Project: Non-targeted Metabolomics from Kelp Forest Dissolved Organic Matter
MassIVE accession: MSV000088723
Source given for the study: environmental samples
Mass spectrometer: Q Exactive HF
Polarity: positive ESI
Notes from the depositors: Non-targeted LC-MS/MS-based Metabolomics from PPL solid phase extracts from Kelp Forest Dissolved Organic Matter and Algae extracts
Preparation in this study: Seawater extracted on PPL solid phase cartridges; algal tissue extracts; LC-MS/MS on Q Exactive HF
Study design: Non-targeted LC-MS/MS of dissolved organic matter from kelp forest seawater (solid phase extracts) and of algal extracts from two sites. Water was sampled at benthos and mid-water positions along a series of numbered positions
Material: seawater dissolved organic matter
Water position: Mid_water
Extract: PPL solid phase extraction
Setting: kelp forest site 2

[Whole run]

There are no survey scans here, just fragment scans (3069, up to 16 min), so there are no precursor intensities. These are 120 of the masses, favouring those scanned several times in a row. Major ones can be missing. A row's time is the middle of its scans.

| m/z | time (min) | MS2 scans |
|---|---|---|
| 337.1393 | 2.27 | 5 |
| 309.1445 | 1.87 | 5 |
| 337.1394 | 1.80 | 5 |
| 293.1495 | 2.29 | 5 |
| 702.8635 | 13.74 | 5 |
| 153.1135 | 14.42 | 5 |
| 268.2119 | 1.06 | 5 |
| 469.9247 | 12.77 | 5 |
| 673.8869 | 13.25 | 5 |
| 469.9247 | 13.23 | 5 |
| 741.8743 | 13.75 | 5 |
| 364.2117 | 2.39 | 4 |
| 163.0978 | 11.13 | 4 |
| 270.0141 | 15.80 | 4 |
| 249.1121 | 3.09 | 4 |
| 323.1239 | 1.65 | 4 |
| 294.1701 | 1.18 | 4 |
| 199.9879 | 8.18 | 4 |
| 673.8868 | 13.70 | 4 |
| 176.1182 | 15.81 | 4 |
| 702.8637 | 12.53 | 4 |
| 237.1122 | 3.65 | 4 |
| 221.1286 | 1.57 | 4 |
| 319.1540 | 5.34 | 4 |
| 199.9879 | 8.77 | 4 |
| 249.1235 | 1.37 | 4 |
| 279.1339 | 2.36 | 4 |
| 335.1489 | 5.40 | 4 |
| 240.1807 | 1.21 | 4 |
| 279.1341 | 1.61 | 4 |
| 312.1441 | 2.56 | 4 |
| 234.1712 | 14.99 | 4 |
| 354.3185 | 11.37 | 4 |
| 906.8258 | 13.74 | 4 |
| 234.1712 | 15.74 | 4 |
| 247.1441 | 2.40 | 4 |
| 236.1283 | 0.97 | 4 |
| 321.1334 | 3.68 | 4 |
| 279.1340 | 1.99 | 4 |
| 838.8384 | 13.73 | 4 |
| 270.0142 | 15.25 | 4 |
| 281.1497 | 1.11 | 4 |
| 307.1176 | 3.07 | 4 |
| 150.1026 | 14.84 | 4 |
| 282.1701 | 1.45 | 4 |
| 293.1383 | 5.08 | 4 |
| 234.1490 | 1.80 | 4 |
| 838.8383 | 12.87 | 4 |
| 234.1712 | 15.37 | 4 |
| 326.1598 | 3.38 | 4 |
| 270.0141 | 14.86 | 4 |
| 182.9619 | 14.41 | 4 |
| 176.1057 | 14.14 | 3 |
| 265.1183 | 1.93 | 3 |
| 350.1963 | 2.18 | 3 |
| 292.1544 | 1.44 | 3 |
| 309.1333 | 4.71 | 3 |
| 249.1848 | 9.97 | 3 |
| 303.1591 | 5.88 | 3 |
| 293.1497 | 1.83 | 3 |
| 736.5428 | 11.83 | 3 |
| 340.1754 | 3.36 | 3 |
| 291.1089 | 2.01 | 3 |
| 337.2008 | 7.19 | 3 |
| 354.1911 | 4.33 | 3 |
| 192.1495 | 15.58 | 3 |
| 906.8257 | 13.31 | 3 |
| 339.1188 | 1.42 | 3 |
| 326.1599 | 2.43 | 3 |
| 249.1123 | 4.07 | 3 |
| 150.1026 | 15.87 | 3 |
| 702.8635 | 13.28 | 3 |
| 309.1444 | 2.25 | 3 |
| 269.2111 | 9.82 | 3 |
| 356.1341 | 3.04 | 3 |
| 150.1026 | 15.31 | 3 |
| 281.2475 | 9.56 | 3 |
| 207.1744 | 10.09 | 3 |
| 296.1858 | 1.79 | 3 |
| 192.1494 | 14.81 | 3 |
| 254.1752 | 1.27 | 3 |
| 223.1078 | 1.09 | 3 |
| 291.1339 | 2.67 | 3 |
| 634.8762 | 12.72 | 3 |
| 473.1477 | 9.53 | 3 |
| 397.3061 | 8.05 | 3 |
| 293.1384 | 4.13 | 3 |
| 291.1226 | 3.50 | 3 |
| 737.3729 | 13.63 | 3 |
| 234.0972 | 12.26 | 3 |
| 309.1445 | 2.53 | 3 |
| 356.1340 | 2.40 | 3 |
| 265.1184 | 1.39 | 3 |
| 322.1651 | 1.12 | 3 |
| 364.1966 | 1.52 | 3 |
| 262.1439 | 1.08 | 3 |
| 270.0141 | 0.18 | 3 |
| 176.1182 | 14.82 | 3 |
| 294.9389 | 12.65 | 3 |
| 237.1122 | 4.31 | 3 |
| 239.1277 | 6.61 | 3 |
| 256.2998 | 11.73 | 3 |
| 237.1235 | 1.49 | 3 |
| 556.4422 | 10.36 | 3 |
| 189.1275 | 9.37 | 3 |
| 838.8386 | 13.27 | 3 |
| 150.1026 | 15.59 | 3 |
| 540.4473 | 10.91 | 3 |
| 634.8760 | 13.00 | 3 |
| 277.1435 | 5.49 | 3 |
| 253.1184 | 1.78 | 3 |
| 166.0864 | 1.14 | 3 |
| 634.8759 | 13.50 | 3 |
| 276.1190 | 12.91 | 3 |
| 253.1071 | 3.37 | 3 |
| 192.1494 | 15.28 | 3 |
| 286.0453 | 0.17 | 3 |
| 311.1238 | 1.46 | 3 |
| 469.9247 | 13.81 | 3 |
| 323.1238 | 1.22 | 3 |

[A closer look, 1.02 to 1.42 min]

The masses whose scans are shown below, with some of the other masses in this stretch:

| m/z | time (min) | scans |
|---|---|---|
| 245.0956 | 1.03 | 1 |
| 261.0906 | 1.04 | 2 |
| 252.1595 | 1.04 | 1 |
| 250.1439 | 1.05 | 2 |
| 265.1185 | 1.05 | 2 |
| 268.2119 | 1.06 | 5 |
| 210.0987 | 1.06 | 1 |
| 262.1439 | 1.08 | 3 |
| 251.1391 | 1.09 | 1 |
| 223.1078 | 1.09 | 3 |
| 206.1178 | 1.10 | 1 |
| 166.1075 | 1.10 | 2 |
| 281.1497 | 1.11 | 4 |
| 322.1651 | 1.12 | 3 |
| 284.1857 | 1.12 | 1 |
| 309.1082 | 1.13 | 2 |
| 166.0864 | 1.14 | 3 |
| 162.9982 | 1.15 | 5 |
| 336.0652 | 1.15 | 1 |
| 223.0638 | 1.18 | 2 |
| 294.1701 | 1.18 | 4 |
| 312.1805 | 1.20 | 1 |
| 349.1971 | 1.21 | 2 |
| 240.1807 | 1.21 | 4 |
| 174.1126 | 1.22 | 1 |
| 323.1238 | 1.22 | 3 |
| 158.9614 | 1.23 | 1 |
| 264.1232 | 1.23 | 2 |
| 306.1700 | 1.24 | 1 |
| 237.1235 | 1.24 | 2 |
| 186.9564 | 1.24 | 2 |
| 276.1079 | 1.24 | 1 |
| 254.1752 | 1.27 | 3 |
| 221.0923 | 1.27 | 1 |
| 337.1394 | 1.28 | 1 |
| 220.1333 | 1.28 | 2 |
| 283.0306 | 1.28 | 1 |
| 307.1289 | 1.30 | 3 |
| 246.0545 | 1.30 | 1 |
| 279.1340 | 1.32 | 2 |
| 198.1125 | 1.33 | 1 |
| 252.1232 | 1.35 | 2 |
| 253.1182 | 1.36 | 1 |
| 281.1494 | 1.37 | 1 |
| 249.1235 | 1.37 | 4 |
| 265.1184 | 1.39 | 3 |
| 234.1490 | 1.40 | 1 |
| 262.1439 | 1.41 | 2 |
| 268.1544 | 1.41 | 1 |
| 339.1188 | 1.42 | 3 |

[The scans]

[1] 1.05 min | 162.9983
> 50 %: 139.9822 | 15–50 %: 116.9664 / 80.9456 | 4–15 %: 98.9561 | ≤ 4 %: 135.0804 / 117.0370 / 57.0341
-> Reads as inorganic or metal-containing ion.

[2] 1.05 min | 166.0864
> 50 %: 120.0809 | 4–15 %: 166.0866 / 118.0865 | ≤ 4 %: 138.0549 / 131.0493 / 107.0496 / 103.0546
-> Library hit: Phenylalanine; C9H11NO2; [M+H]+; NC(Cc1ccccc1)C(=O)O.
Peaks: 166.0866: precursor; 131.0493: C9H7O+ (loss of H2O + NH3); 120.0809: C8H10N+ (loss of CH2O2); 107.0496: C7H7O+ (loss of C2H5NO); 103.0546: C8H7+ (loss of CH5NO2)

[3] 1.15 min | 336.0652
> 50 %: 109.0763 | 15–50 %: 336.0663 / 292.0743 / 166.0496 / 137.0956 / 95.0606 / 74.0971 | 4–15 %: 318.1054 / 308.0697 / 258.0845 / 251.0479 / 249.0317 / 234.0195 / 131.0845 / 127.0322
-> Ion formula probably C14H14N3O5S+.
Peaks: 336.0663: precursor; 166.0496: C8H8NO3+ (loss of C6H6N2O2S); 127.0322: C5H7N2S+; 109.0763: C6H9N2+; 95.0606: C5H7N2+

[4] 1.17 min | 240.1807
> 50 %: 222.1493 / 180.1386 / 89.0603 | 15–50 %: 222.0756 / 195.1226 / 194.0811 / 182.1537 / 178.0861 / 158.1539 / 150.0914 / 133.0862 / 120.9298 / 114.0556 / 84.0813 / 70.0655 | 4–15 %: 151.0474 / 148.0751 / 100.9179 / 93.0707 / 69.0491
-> Ion formula C10H26NO5+; adduct and structure open. A better scan would help confirm this.

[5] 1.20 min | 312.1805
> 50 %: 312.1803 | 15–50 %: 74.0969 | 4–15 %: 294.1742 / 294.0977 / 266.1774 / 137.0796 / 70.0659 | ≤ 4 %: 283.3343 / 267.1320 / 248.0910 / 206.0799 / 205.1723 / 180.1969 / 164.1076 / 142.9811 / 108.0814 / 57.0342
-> Ion formula probably C16H26NO5+.

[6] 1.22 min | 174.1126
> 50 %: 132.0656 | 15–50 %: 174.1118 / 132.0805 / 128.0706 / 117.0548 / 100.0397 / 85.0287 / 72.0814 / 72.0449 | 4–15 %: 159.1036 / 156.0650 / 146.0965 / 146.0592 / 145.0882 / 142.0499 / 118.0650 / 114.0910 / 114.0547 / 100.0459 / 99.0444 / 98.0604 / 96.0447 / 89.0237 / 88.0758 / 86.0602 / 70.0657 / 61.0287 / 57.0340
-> Likely formula C8H15NO3 ([M+H]+, ion C8H16NO3+).
Peaks: 174.1118: precursor; 132.0656: C5H10NO3+ (loss of C3H6); 128.0706: C6H10NO2+ (loss of C2H6O); 117.0548: C5H9O3+ (loss of C3H7N); 114.0910: C6H12NO+ (loss of C2H4O2); 114.0547: C5H8NO2+ (loss of C3H8O); 100.0397: C4H6NO2+ (loss of C4H10O); 99.0444: C5H7O2+ (loss of C3H9NO); 98.0604: C5H8NO+ (loss of C3H8O2); 96.0447: C5H6NO+; 89.0237: C3H5O3+ (loss of C5H11N); 88.0758: C4H10NO+ (loss of C4H6O2); 86.0602: C4H8NO+ (loss of C4H8O2); 85.0287: C4H5O2+ (loss of C4H11NO); 72.0814: C4H10N+ (loss of C4H6O3); 72.0449: C3H6NO+ (loss of C5H10O2); 70.0657: C4H8N+ (loss of C4H8O3); 61.0287: C2H5O2+ (loss of C6H11NO); 57.0340: C3H5O+ (loss of C5H11NO2)

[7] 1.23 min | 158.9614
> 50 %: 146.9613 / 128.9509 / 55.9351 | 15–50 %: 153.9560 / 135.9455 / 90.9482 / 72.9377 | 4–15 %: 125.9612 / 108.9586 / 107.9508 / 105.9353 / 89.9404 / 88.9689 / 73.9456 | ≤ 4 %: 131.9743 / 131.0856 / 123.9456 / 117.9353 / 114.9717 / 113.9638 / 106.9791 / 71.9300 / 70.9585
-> Reads as salt cluster ion.

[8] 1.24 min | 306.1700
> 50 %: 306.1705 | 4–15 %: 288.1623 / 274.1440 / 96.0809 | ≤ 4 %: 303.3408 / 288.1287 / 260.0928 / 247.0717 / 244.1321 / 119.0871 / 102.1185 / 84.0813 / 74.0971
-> Ion formula probably C17H24NO4+.

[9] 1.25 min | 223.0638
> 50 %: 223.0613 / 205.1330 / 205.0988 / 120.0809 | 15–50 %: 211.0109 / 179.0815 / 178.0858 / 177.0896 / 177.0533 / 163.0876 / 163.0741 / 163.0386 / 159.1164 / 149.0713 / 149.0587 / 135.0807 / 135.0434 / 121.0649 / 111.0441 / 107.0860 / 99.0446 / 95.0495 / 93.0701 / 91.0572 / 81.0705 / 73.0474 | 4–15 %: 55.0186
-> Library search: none. No formula scored well. Fragments with one fitting formula: 135.0807 C9H11O+, 121.0649 C8H9O+, 120.0809 C8H10N+, 107.0860 C8H11+, 99.0446 C5H7O2+, 95.0495 C6H7O+, 93.0701 C7H9+, 81.0705 C6H9+. Possible markers: 120.0809 (phenylalanine immonium).

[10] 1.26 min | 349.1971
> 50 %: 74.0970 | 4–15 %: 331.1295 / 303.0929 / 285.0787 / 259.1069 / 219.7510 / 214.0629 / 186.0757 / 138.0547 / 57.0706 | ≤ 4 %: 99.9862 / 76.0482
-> Ion formula probably C15H29N2O7+. This ion alone may not settle the call.
Peaks: 186.0757: C8H12NO4+ (loss of C7H17NO3); 138.0547: C7H8NO2+; 74.0970: C4H12N+; 57.0706: C4H9+

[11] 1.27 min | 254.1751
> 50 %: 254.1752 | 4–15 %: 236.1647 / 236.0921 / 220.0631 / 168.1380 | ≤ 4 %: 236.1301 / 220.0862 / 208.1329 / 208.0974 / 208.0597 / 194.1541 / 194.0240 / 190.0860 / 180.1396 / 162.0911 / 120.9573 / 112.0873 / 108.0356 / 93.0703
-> Ion formula probably C14H24NO3+.

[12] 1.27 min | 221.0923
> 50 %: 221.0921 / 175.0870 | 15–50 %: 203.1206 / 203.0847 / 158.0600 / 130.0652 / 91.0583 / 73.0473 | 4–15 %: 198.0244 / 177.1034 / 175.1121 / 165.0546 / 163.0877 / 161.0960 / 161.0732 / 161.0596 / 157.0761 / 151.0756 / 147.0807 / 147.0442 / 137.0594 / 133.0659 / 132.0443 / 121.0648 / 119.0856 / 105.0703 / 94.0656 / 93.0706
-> Likely formula C11H12N2O3 ([M+H]+, ion C11H13N2O3+).
Structure candidates for C11H12N2O3 [M+H]+, most likely first: Oxindolylalanine, NC(CC1C(=O)Nc2ccccc21)C(=O)O 0.47; O=C(O)C1CC2c3ccccc3NOC2N1 0.04; not listed 0.49
Peaks: 221.0921: precursor; 177.1034: C10H13N2O+ (loss of CO2); 175.0870: C10H11N2O+ (loss of CH2O2); 165.0546: C9H9O3+ (loss of C2H4N2); 163.0877: C9H11N2O+ (loss of C2H2O2); 161.0596: C10H9O2+ (loss of CH4N2O); 158.0600: C10H8NO+ (loss of CH5NO2); 157.0761: C10H9N2+ (loss of CH2O2 + H2O); 151.0756: C9H11O2+ (loss of C2H2N2O); 147.0807: C10H11O+ (loss of CH2N2O2); 147.0442: C9H7O2+ (loss of C2H6N2O); 137.0594: C8H9O2+ (loss of C3H4N2O); 133.0659: C9H9O+ (loss of C2H4N2O2); 132.0443: C8H6NO+ (loss of C3H7NO2); 130.0652: C9H8N+ (loss of C2H5NO3); 121.0648: C8H9O+ (loss of C3H4N2O2); 119.0856: C9H11+ (loss of C2H2N2O3); 105.0703: C8H9+ (loss of C3H4N2O3); 94.0656: C6H8N+ (loss of C5H5NO3); 93.0706: C7H9+ (loss of C4H4N2O3)

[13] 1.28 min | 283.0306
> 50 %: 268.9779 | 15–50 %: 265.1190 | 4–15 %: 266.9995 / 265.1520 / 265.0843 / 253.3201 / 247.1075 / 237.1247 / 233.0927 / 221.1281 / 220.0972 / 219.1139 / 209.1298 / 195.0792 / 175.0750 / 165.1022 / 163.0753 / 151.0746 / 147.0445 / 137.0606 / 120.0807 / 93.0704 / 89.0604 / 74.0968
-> Reads as inorganic or metal-containing ion. A better scan would help confirm this.

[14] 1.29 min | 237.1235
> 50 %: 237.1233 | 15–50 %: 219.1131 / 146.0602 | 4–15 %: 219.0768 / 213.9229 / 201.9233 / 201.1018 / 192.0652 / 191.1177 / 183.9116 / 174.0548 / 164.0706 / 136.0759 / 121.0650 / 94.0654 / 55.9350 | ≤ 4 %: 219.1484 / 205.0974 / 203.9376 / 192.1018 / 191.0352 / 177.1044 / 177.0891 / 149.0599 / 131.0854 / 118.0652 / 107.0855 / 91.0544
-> Likely formula C12H16N2O3 ([M+H]+, ion C12H17N2O3+).
Structure candidates for C12H16N2O3 [M+H]+, most likely first: Cyclobarbital, CCC1(C2=CCCCC2)C(=O)NC(=O)NC1=O 0.47; not listed 0.53
Peaks: 237.1233: precursor; 219.1131: C12H15N2O2+ (loss of H2O); 205.0974: C11H13N2O2+ (loss of CH4O); 192.1018: C11H14NO2+ (loss of CH3NO); 192.0652: C10H10NO3+ (loss of C2H7N); 191.1177: C11H15N2O+ (loss of CH2O2); 174.0548: C10H8NO2+; 164.0706: C9H10NO2+ (loss of C3H7NO); 149.0599: C9H9O2+ (loss of C3H8N2O); 146.0602: C9H8NO+ (loss of C3H9NO2); 136.0759: C8H10NO+ (loss of C4H7NO2); 131.0854: C10H11+ (loss of C2H6N2O3); 121.0650: C8H9O+ (loss of C4H8N2O2); 118.0652: C8H8N+ (loss of C4H9NO3); 107.0855: C8H11+ (loss of C4H6N2O3); 94.0654: C6H8N+ (loss of C6H9NO3); 91.0544: C7H7+ (loss of C5H10N2O3)

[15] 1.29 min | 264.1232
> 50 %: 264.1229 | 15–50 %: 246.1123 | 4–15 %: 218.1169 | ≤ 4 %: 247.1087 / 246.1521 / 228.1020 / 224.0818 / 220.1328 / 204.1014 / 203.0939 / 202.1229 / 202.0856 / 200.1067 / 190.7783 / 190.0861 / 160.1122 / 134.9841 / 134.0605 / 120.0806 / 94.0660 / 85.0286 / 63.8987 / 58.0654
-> Likely formula C14H17NO4 ([M+H]+, ion C14H18NO4+).
Peaks: 264.1229: precursor; 246.1123: C14H16NO3+ (loss of H2O); 228.1020: C14H14NO2+ (loss of 2 H2O); 220.1328: C13H18NO2+ (loss of CO2); 202.1229: C13H16NO+ (loss of CH2O3); 200.1067: C13H14NO+ (loss of CH2O2 + H2O); 190.0861: C11H12NO2+ (loss of C3H6O2); 160.1122: C11H14N+ (loss of C3H4O4); 134.0605: C8H8NO+ (loss of C6H10O3); 120.0806: C8H10N+ (loss of C6H8O4); 94.0660: C6H8N+ (loss of C8H10O4); 85.0286: C4H5O2+ (loss of C10H13NO2); 58.0654: C3H8N+

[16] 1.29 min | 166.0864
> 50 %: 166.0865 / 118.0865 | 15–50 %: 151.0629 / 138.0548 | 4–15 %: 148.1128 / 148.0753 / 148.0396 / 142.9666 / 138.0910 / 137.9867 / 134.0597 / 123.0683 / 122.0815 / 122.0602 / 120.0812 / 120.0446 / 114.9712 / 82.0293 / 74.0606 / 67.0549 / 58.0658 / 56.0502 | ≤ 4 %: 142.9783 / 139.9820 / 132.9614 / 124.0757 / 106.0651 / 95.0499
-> Ion formula C9H12NO2+; adduct and structure open.

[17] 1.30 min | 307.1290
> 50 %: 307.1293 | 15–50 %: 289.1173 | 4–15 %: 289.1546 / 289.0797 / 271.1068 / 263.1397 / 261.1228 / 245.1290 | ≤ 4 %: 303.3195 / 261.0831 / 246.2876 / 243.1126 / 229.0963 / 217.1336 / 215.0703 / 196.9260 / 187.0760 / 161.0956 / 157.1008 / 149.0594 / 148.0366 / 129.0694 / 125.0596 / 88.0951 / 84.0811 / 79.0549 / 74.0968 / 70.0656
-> Ion formula probably C15H19N2O5+. A better scan would help confirm this.

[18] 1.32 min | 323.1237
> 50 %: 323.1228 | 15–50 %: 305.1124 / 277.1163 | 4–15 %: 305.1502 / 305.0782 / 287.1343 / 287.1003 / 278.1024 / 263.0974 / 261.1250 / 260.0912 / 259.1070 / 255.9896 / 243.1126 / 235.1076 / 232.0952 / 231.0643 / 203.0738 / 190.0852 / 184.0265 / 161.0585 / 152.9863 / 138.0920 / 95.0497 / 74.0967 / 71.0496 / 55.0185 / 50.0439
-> Ion formula C15H19N2O6+; adduct and structure open. A better scan would help confirm this.

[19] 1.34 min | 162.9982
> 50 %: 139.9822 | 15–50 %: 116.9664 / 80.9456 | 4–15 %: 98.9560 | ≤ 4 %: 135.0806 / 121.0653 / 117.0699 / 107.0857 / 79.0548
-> Reads as inorganic or metal-containing ion.

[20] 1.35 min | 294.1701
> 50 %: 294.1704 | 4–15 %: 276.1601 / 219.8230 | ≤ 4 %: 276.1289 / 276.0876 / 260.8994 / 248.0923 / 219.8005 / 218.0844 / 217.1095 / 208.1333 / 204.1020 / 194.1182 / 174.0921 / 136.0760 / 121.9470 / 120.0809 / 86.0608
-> Ion formula probably C16H24NO4+.

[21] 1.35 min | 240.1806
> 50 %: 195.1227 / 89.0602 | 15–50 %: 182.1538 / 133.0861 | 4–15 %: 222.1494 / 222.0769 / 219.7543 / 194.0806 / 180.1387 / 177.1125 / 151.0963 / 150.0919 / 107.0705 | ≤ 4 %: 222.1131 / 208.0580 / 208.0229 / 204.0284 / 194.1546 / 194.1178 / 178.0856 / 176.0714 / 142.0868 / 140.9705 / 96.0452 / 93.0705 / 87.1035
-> Likely 3,6,9,12-Tetraoxatetradecan-1-ol, CCOCCOCCOCCOCCO (C10H22O5, [M+NH4]+). Likely class: Organooxygen compounds. A better scan would help confirm this.
Structure candidates for C10H22O5 [M+NH4]+, most likely first: 3,6,9,12-Tetraoxatetradecan-1-ol, CCOCCOCCOCCOCCO 0.72; not listed 0.28
Peaks: 195.1227: C8H19O5+ (loss of C2H7N); 177.1125: C8H17O4+; 151.0963: C6H15O4+ from *OCCOCCOCCO; 107.0705: C4H11O3+ from *OCCOCCO; 89.0602: C4H9O2+

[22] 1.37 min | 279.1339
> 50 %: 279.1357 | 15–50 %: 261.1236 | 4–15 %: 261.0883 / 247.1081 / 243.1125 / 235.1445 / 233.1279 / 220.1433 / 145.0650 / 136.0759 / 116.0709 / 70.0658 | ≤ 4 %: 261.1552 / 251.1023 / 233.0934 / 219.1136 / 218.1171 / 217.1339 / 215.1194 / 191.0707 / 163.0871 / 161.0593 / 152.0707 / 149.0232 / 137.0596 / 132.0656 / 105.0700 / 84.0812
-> Likely formula C14H18N2O4 ([M+H]+, ion C14H19N2O4+).
Peaks: 279.1357: precursor; 261.1236: C14H17N2O3+ (loss of H2O); 247.1081: C13H15N2O3+ (loss of CH4O); 243.1125: C14H15N2O2+ (loss of 2 H2O); 235.1445: C13H19N2O2+ (loss of CO2); 233.0934: C12H13N2O3+ (loss of C2H6O); 219.1136: C12H15N2O2+ (loss of C2H4O2); 217.1339: C13H17N2O+ (loss of CH2O3); 215.1194: C13H15N2O+ (loss of CH2O2 + H2O); 191.0707: C11H11O3+ (loss of C3H8N2O); 163.0871: C9H11N2O+ (loss of C5H8O3); 161.0593: C10H9O2+ (loss of C4H10N2O2); 152.0707: C8H10NO2+ (loss of C6H9NO2); 149.0232: C8H5O3+ (loss of C6H14N2O); 145.0650: C10H9O+ (loss of C4H10N2O3); 137.0596: C8H9O2+ (loss of C6H10N2O2); 136.0759: C8H10NO+ (loss of C6H9NO3); 132.0656: C5H10NO3+ (loss of C9H9NO); 116.0709: C5H10NO2+ (loss of C9H9NO2); 105.0700: C8H9+ (loss of C6H10N2O4); 84.0812: C5H10N+ (loss of C9H9NO4); 70.0658: C4H8N+

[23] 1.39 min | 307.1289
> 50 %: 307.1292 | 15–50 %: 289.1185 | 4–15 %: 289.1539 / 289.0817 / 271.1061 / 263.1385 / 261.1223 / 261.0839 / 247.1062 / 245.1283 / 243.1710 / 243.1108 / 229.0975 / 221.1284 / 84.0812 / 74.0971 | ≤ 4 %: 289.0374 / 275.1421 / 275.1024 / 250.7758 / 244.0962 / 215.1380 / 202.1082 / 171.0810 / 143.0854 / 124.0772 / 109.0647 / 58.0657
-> Likely formula C15H18N2O5 ([M+H]+, ion C15H19N2O5+).
Peaks: 307.1292: precursor; 289.1185: C15H17N2O4+ (loss of H2O); 245.1283: C14H17N2O2+ (loss of CH2O3); 243.1108: C11H17NO5+•; 229.0975: C13H13N2O2+ (loss of C2H6O3); 221.1284: C12H17N2O2+ (loss of C3H2O3); 202.1082: C9H16NO4+ (loss of C6H3NO); 171.0810: C12H11O+ (loss of C3H8N2O4); 143.0854: C11H11+ (loss of C4H8N2O5); 109.0647: C7H9O+ (loss of C8H10N2O4); 84.0812: C5H10N+; 74.0971: C4H12N+; 58.0657: C3H8N+

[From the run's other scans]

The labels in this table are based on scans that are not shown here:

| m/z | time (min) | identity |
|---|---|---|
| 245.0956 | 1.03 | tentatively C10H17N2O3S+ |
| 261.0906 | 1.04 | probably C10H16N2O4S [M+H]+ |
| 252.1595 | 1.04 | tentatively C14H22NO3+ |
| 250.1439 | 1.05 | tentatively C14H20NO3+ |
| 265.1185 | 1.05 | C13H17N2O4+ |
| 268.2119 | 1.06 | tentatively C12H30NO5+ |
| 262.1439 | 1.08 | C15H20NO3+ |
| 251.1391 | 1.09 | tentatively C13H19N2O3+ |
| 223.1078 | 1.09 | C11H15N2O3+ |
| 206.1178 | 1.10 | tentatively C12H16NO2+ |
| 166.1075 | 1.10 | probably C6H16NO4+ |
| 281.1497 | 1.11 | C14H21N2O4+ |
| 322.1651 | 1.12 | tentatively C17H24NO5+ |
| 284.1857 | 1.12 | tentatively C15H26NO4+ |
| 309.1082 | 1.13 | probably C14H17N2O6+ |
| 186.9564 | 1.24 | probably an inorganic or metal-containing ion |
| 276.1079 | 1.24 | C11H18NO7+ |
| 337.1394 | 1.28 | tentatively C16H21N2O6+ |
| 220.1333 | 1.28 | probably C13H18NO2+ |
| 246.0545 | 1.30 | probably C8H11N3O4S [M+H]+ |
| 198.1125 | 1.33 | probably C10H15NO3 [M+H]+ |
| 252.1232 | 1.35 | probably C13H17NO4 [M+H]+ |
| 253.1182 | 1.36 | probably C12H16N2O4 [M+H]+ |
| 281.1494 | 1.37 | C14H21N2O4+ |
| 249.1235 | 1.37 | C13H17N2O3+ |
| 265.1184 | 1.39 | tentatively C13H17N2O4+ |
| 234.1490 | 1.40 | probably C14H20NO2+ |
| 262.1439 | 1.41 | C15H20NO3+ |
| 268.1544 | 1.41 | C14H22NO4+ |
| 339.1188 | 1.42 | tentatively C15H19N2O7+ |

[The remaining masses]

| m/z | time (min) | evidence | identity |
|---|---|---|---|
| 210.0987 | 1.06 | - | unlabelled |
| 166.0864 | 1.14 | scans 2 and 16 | putatively Phenylalanine, C9H11NO2 [M+H]+ |
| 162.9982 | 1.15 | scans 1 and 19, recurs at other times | probably an inorganic or metal-containing ion (perhaps background, or a peak's tail) |
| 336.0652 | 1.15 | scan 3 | tentatively C14H14N3O5S+ |
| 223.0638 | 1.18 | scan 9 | unlabelled |
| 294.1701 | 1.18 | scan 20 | tentatively C16H24NO4+ |
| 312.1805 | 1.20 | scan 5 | tentatively C16H26NO5+ |
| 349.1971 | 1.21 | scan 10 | tentatively C15H29N2O7+ |
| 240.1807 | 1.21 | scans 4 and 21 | likely 3,6,9,12-Tetraoxatetradecan-1-ol, C10H22O5 [M+NH4]+, usually a lab contaminant |
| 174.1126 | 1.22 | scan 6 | probably C8H15NO3 [M+H]+ |
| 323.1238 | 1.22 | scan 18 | probably C15H19N2O6+ |
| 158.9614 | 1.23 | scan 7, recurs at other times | probably a salt cluster ion (perhaps background, or a peak's tail) |
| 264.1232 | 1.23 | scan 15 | probably C14H17NO4 [M+H]+ |
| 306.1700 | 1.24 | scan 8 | tentatively C17H24NO4+ |
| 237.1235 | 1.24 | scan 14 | probably C12H16N2O3 [M+H]+ |
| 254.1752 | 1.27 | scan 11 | tentatively C14H24NO3+ |
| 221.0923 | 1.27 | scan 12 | probably C11H12N2O3 [M+H]+ |
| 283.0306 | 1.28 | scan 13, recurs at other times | probably an inorganic or metal-containing ion (perhaps background, or a peak's tail) |
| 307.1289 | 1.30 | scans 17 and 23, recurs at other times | probably C15H18N2O5 [M+H]+ (perhaps background, or a peak's tail) |
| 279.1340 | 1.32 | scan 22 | probably C14H18N2O4 [M+H]+ |